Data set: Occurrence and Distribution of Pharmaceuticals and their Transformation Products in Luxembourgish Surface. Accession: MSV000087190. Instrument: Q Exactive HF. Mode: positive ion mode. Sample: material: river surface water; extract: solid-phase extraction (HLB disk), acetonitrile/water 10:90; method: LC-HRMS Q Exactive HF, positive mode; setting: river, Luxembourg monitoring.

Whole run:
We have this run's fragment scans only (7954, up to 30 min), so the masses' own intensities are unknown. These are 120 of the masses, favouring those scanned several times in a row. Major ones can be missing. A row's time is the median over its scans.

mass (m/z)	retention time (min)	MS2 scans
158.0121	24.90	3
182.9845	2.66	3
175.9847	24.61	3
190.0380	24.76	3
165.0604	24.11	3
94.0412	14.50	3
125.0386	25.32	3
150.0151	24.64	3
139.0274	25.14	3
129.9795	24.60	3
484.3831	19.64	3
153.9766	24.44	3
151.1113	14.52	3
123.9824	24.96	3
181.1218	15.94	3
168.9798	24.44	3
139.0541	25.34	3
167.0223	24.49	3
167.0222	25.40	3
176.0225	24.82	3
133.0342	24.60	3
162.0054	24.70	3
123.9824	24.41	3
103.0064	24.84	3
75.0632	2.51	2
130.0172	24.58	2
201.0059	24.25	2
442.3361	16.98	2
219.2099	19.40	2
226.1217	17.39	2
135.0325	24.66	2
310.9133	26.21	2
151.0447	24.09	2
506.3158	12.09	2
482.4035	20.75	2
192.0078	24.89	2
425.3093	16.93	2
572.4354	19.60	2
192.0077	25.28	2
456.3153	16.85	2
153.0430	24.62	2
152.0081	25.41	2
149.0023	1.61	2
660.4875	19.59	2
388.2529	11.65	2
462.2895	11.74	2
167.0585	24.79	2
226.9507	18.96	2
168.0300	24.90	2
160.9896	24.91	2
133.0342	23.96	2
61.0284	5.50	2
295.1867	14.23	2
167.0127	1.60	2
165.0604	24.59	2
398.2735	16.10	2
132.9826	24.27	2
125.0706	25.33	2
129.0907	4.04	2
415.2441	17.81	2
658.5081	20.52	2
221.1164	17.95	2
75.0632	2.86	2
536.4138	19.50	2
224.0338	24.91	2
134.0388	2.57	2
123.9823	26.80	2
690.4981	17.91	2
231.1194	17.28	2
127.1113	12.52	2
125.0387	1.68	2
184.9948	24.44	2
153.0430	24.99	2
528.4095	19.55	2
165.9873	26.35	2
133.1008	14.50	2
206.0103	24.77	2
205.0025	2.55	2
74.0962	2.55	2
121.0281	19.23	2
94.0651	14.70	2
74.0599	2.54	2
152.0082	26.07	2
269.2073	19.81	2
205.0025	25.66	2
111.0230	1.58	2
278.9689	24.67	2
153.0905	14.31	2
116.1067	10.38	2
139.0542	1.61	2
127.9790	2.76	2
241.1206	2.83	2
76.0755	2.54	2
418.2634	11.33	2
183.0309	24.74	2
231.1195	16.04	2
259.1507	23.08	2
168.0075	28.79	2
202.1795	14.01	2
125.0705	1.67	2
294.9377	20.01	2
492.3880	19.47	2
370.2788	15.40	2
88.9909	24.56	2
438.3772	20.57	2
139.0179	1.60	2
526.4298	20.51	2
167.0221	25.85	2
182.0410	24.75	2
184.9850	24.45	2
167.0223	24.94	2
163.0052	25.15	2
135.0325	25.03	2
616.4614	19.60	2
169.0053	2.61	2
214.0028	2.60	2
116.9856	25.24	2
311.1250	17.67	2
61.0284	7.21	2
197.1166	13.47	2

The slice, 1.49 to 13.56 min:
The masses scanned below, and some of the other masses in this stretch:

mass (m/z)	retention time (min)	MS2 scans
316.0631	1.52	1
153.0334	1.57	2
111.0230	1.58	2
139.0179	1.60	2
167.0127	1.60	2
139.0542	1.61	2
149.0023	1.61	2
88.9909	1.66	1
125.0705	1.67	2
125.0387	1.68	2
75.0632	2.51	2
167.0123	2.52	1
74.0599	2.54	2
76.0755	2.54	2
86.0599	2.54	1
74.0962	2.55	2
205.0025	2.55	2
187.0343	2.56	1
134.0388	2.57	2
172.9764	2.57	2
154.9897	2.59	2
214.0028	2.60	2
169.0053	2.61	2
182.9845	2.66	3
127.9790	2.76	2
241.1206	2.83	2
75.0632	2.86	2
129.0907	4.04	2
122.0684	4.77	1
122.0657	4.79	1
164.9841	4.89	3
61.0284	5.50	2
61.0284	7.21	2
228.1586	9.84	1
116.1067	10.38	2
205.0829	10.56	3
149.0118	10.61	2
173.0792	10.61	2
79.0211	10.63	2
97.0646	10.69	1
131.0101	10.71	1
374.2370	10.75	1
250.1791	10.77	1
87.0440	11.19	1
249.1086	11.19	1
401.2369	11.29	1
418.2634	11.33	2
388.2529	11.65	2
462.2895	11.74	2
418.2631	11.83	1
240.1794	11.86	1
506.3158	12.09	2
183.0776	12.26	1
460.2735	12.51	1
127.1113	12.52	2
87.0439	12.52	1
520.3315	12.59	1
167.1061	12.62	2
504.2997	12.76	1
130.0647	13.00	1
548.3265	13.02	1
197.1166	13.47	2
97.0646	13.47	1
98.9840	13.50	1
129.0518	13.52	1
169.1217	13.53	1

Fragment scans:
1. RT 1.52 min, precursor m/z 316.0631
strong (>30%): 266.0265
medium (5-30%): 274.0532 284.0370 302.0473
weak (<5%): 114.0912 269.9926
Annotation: Formula only (level 4): C16H13NO4S, [M+H]+.
Assigned peaks: 266.0265 C15H8NO2S+ | 274.0532 C14H12NO3S+ | 284.0370 C15H10NO3S+ | 302.0473 C15H12NO4S+

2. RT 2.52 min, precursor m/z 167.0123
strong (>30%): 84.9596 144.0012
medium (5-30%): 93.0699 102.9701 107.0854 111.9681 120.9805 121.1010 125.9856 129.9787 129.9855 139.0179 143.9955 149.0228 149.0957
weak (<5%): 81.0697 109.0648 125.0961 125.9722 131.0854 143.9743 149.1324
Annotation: Reads as inorganic or metal-containing ion. This scan alone may not settle the call. Confidence 0.78.

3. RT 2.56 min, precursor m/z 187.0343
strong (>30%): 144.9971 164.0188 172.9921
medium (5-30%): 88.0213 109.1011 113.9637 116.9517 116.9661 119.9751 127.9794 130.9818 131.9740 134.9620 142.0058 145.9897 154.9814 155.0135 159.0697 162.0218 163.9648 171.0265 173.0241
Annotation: Unassigned.

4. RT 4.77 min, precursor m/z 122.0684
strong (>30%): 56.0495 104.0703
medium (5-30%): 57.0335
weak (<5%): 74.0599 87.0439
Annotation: Small ions: 57.0335 C3H5O+, 56.0495 C3H6N+.

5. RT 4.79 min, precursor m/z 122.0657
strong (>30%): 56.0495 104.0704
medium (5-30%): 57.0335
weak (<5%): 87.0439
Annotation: No confident match or formula.

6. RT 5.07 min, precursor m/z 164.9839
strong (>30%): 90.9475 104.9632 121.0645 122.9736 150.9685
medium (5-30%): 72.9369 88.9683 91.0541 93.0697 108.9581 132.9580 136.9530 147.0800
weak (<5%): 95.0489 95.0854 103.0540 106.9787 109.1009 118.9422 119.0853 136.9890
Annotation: Likely iron adduct ion: FeC3H9O4+. Confidence 0.97.

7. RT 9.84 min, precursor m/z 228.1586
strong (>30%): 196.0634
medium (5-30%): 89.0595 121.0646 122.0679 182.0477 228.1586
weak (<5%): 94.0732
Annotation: Small ions: 89.0595 C4H9O2+.

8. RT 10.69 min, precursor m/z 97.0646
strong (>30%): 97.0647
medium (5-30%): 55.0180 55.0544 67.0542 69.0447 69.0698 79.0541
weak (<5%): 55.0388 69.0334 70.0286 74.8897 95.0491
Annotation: Likely formula C6H8O ([M+H]+, ion C6H9O+). Confidence 0.85.
Candidates for C6H8O [M+H]+, with the chance of each: 2-cyclohexen-1-one, O=C1C=CCCC1, p=0.25 | 3-methyl-2-cyclopenten-1-one, CC1=CC(=O)CC1, p=0.11 | CC1=CCCC1=O, p=0.06 | not listed, p=0.58
Assigned peaks: 55.0180 C3H3O+ | 55.0544 C4H7+ | 67.0542 C5H7+ | 69.0334 C4H5O+ | 69.0698 C5H9+ | 79.0541 C6H7+ | 97.0647 precursor

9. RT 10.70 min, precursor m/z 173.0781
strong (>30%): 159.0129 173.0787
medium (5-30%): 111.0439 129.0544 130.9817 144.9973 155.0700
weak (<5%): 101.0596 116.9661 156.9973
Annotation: Tentative composition C6H14NaO4+. Another ion of the same compound would help confirm this. Some main peaks are unassigned, so the spectrum may be mixed.

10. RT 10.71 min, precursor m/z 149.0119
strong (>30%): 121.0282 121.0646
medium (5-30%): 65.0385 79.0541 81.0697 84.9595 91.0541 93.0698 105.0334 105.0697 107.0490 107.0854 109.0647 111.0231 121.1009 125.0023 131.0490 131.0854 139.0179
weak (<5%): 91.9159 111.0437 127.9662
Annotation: Unknown.

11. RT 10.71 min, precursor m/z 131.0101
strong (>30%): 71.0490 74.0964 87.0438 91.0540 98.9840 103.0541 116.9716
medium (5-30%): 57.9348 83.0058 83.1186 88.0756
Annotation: Mass differences fit CH4O to 98.9840, CH4S to 83.0058.

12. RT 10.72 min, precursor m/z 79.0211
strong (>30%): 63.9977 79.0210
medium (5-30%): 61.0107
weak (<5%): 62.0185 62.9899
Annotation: C2H6OS, seen as [M+H]+; assigned to Dimethyl sulfoxide, C[S+](C)[O-]. Confidence 0.90.
Candidates for C2H6OS [M+H]+, with the chance of each: Dimethyl sulfoxide, C[S+](C)[O-], p=0.90 | not listed, p=0.10
Assigned peaks: 61.0107 C2H5S+ | 79.0210 precursor

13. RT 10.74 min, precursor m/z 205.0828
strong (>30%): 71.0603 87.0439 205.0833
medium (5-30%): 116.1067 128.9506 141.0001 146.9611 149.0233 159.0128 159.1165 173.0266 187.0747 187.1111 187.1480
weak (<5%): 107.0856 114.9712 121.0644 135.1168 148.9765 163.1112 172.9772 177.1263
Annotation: Ion formula C10H14NaO3+; adduct and structure open. Another ion of the same compound would help confirm this.

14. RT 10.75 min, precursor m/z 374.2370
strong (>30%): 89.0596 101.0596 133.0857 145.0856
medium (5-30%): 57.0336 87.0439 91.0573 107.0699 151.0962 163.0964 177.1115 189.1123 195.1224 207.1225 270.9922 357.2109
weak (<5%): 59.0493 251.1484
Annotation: Tentatively 1,3-bis[2-[2-(2-hydroxyethoxy)ethoxy]ethoxy]propan-2-ol, OCCOCCOCCOCC(O)COCCOCCOCCO or a related isomer (C15H32O9, [M+NH4]+). Confidence 0.51. Likely class: Glycerolipids.
Candidates for C15H32O9 [M+NH4]+, with the chance of each: 1,3-bis[2-[2-(2-hydroxyethoxy)ethoxy]ethoxy]propan-2-ol, OCCOCCOCCOCC(O)COCCOCCOCCO, p=0.32 | OCCOCCOCC(COCCOCCO)OCCOCCO, p=0.07 | OCCOCCOCCOCCOCCOCCOCC(O)CO, p=0.04 | not listed, p=0.57
Assigned peaks: 57.0336 C3H5O+ | 87.0439 C4H7O2+ | 89.0596 C4H9O2+ | 101.0596 C5H9O2+ | 107.0699 C4H11O3+ | 133.0857 C6H13O3+ | 145.0856 C7H13O3+ | 151.0962 C6H15O4+ | 163.0964 C7H15O4+ | 177.1115 C8H17O4+ | 189.1123 C9H17O4+ | 195.1224 C8H19O5+ | 357.2109 C15H33O9+

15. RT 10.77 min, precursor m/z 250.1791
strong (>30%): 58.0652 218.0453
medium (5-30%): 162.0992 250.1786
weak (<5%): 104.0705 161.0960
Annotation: Likely formula C15H23NO2 ([M+H]+, ion C15H24NO2+). Confidence 0.84.
Candidates for C15H23NO2 [M+H]+, with the chance of each: N,O-Desmethyltramadol, CN(C)CC1CCCCC1(O)c1cccc(O)c1, p=0.22 | not listed, p=0.78
Assigned peaks: 58.0652 C3H8N+ | 104.0705 C4H10NO2+ | 250.1786 precursor

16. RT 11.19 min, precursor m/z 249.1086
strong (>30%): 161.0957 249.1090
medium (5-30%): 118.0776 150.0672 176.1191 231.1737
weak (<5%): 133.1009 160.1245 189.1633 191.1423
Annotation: Tentative composition C12H18NaO4+. Another ion of the same compound would help confirm this. Confidence 0.77.
Assigned peaks: 133.1009 C10H13+ | 150.0672 C9H10O2+• | 161.0957 C11H13O+ | 249.1090 precursor

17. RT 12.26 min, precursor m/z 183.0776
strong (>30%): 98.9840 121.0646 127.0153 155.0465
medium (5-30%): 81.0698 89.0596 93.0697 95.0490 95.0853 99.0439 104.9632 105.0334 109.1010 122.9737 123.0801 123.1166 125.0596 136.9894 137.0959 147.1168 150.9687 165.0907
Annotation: Ion formula C6H16O4P+; adduct and structure open. Confidence 0.91.
Assigned peaks: 81.0698 C6H9+ | 95.0490 C6H7O+ | 98.9840 H4O4P+ | 127.0153 C2H8O4P+ | 155.0465 C4H12O4P+

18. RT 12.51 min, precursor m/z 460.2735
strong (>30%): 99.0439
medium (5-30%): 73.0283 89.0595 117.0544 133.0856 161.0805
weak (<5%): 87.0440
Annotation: Likely formula C19H38O11 ([M+NH4]+, ion C19H42NO11+). Confidence 0.96.
Candidates for C19H38O11 [M+NH4]+, with the chance of each: O=C(O)CCOCCOCCOCCOCCOCCOCCOCCOCCO, p=0.20 | O=C(CCOCCOCCOCCOCCO)OCCOCCOCCOCCO (in silico), p=0.15 | not listed, p=0.65
Assigned peaks: 73.0283 C3H5O2+ | 89.0595 C4H9O2+ | 99.0439 C5H7O2+ | 117.0544 C5H9O3+ | 133.0856 C6H13O3+ | 161.0805 C7H13O4+

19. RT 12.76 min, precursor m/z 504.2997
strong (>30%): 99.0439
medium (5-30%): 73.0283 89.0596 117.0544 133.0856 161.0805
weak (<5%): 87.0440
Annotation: Likely formula C21H42O12 ([M+NH4]+, ion C21H46NO12+). Confidence 0.94. Likely class: Carboxylic acids and derivatives.
Candidates for C21H42O12 [M+NH4]+, with the chance of each: O=C(O)CCOCCOCCOCCOCCOCCOCCOCCOCCOCCO, p=0.26 | O=C(CCOCCOCCOCCOCCOCCOCCOCCOCCO)OCCO (in silico), p=0.07 | not listed, p=0.67
Assigned peaks: 73.0283 C3H5O2+ | 89.0596 C4H9O2+ | 99.0439 C5H7O2+ | 117.0544 C5H9O3+ | 133.0856 C6H13O3+ | 161.0805 C7H13O4+

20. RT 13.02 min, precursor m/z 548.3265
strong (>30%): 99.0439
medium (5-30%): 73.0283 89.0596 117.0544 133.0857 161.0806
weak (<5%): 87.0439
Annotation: Likely formula C23H46O13 ([M+NH4]+, ion C23H50NO13+). Confidence 0.96.
Candidates for C23H46O13 [M+NH4]+, with the chance of each: O=C(O)CCOCCOCCOCCOCCOCCOCCOCCOCCOCCOCCO, p=0.13 | O=C(CCOCCOCCOCCOCCOCCOCCOCCOCCOCCO)OCCO (in silico), p=0.08 | not listed, p=0.79
Assigned peaks: 73.0283 C3H5O2+ | 89.0596 C4H9O2+ | 99.0439 C5H7O2+ | 117.0544 C5H9O3+ | 133.0857 C6H13O3+ | 161.0806 C7H13O4+

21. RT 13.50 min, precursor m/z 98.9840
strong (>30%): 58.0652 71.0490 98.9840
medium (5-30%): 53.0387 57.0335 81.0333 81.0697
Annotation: Unassigned.

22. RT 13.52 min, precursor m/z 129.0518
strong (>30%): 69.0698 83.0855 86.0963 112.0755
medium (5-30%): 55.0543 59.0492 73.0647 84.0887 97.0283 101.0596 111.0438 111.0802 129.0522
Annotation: Small ions: 73.0647 C4H9O+, 59.0492 C3H7O+.

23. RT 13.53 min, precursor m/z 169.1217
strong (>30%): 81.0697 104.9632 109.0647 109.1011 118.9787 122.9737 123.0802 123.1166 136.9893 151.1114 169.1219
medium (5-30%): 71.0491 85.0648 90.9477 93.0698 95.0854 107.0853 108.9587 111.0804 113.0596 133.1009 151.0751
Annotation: Likely formula C10H16O2 ([M+H]+, ion C10H17O2+). Confidence 0.85.
Assigned peaks: 71.0491 C4H7O+ | 81.0697 C6H9+ | 85.0648 C5H9O+ | 93.0698 C7H9+ | 95.0854 C7H11+ | 107.0853 C8H11+ | 109.0647 C7H9O+ | 109.1011 C8H13+ | 111.0804 C7H11O+ | 113.0596 C6H9O2+ | 123.0802 C8H11O+ | 123.1166 C9H15+ | 133.1009 C10H13+ | 151.1114 C10H15O+ | 169.1219 precursor

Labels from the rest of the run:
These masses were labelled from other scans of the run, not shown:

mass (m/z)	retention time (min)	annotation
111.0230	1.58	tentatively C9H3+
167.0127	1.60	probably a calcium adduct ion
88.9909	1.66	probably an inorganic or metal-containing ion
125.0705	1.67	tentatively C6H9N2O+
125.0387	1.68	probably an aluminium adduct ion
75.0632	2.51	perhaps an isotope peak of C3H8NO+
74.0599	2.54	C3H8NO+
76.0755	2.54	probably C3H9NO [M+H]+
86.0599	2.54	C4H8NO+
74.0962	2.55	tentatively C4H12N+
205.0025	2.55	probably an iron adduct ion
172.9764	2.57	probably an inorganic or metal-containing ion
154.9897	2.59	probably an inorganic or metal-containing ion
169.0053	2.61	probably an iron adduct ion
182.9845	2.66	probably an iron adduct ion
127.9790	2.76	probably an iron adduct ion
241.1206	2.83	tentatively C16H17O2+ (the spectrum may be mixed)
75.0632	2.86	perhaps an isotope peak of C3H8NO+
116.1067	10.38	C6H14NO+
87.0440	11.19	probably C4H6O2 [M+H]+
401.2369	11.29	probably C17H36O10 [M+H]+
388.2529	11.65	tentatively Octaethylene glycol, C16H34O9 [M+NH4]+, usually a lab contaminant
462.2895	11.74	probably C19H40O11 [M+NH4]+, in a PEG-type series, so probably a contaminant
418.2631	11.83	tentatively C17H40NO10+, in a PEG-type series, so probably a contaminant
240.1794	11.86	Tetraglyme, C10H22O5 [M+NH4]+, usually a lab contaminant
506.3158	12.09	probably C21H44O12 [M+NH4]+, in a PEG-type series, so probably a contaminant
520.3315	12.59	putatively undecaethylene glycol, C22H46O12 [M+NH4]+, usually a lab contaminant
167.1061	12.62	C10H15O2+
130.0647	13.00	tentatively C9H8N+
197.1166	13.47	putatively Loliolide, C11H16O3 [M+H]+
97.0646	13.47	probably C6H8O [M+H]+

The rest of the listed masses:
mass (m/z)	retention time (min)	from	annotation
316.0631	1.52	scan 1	probably C16H13NO4S [M+H]+
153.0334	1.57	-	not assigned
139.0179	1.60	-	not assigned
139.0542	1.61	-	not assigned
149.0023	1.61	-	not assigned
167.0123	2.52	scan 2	probably an inorganic or metal-containing ion
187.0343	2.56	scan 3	not assigned
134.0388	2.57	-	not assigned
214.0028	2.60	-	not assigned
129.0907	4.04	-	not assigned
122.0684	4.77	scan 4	not assigned
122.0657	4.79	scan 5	not assigned
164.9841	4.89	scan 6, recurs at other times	probably an iron adduct ion (perhaps background, or a peak's tail)
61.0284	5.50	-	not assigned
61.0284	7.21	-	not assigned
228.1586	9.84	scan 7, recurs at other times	not assigned (perhaps background, or a peak's tail)
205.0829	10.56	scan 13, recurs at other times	probably C10H14NaO3+ (perhaps background, or a peak's tail)
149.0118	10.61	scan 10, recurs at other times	not assigned (perhaps background, or a peak's tail)
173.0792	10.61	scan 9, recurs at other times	tentatively C6H14NaO4+ (the spectrum may be mixed) (perhaps background, or a peak's tail)
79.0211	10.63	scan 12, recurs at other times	Dimethyl sulfoxide, C2H6OS [M+H]+, usually a lab contaminant (perhaps background, or a peak's tail)
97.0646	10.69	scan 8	probably C6H8O [M+H]+
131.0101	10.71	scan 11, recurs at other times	not assigned (perhaps background, or a peak's tail)
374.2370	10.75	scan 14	tentatively 1,3-bis[2-[2-(2-hydroxyethoxy)ethoxy]ethoxy]propan-2-ol or an isomer, C15H32O9 [M+NH4]+, usually a lab contaminant
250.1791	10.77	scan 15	probably C15H23NO2 [M+H]+
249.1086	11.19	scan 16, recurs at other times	tentatively C12H18NaO4+ (perhaps background, or a peak's tail)
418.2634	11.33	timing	probably [M+NH4]+ of the molecule that gives 401.2369 (C17H36O10)
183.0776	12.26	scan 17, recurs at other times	C6H16O4P+ (perhaps background, or a peak's tail)
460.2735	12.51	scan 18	probably C19H38O11 [M+NH4]+
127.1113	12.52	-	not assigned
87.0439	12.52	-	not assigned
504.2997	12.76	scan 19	probably C21H42O12 [M+NH4]+
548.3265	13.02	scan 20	probably C23H46O13 [M+NH4]+
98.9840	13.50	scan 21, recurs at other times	not assigned (perhaps background, or a peak's tail)
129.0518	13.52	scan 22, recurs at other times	not assigned (perhaps background, or a peak's tail)
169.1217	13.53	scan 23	probably C10H16O2 [M+H]+

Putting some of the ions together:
- At 11.29 min, 2 masses probably come from one molecule, C17H36O10: 401.2369 [M+H]+ and 418.2634 [M+NH4]+.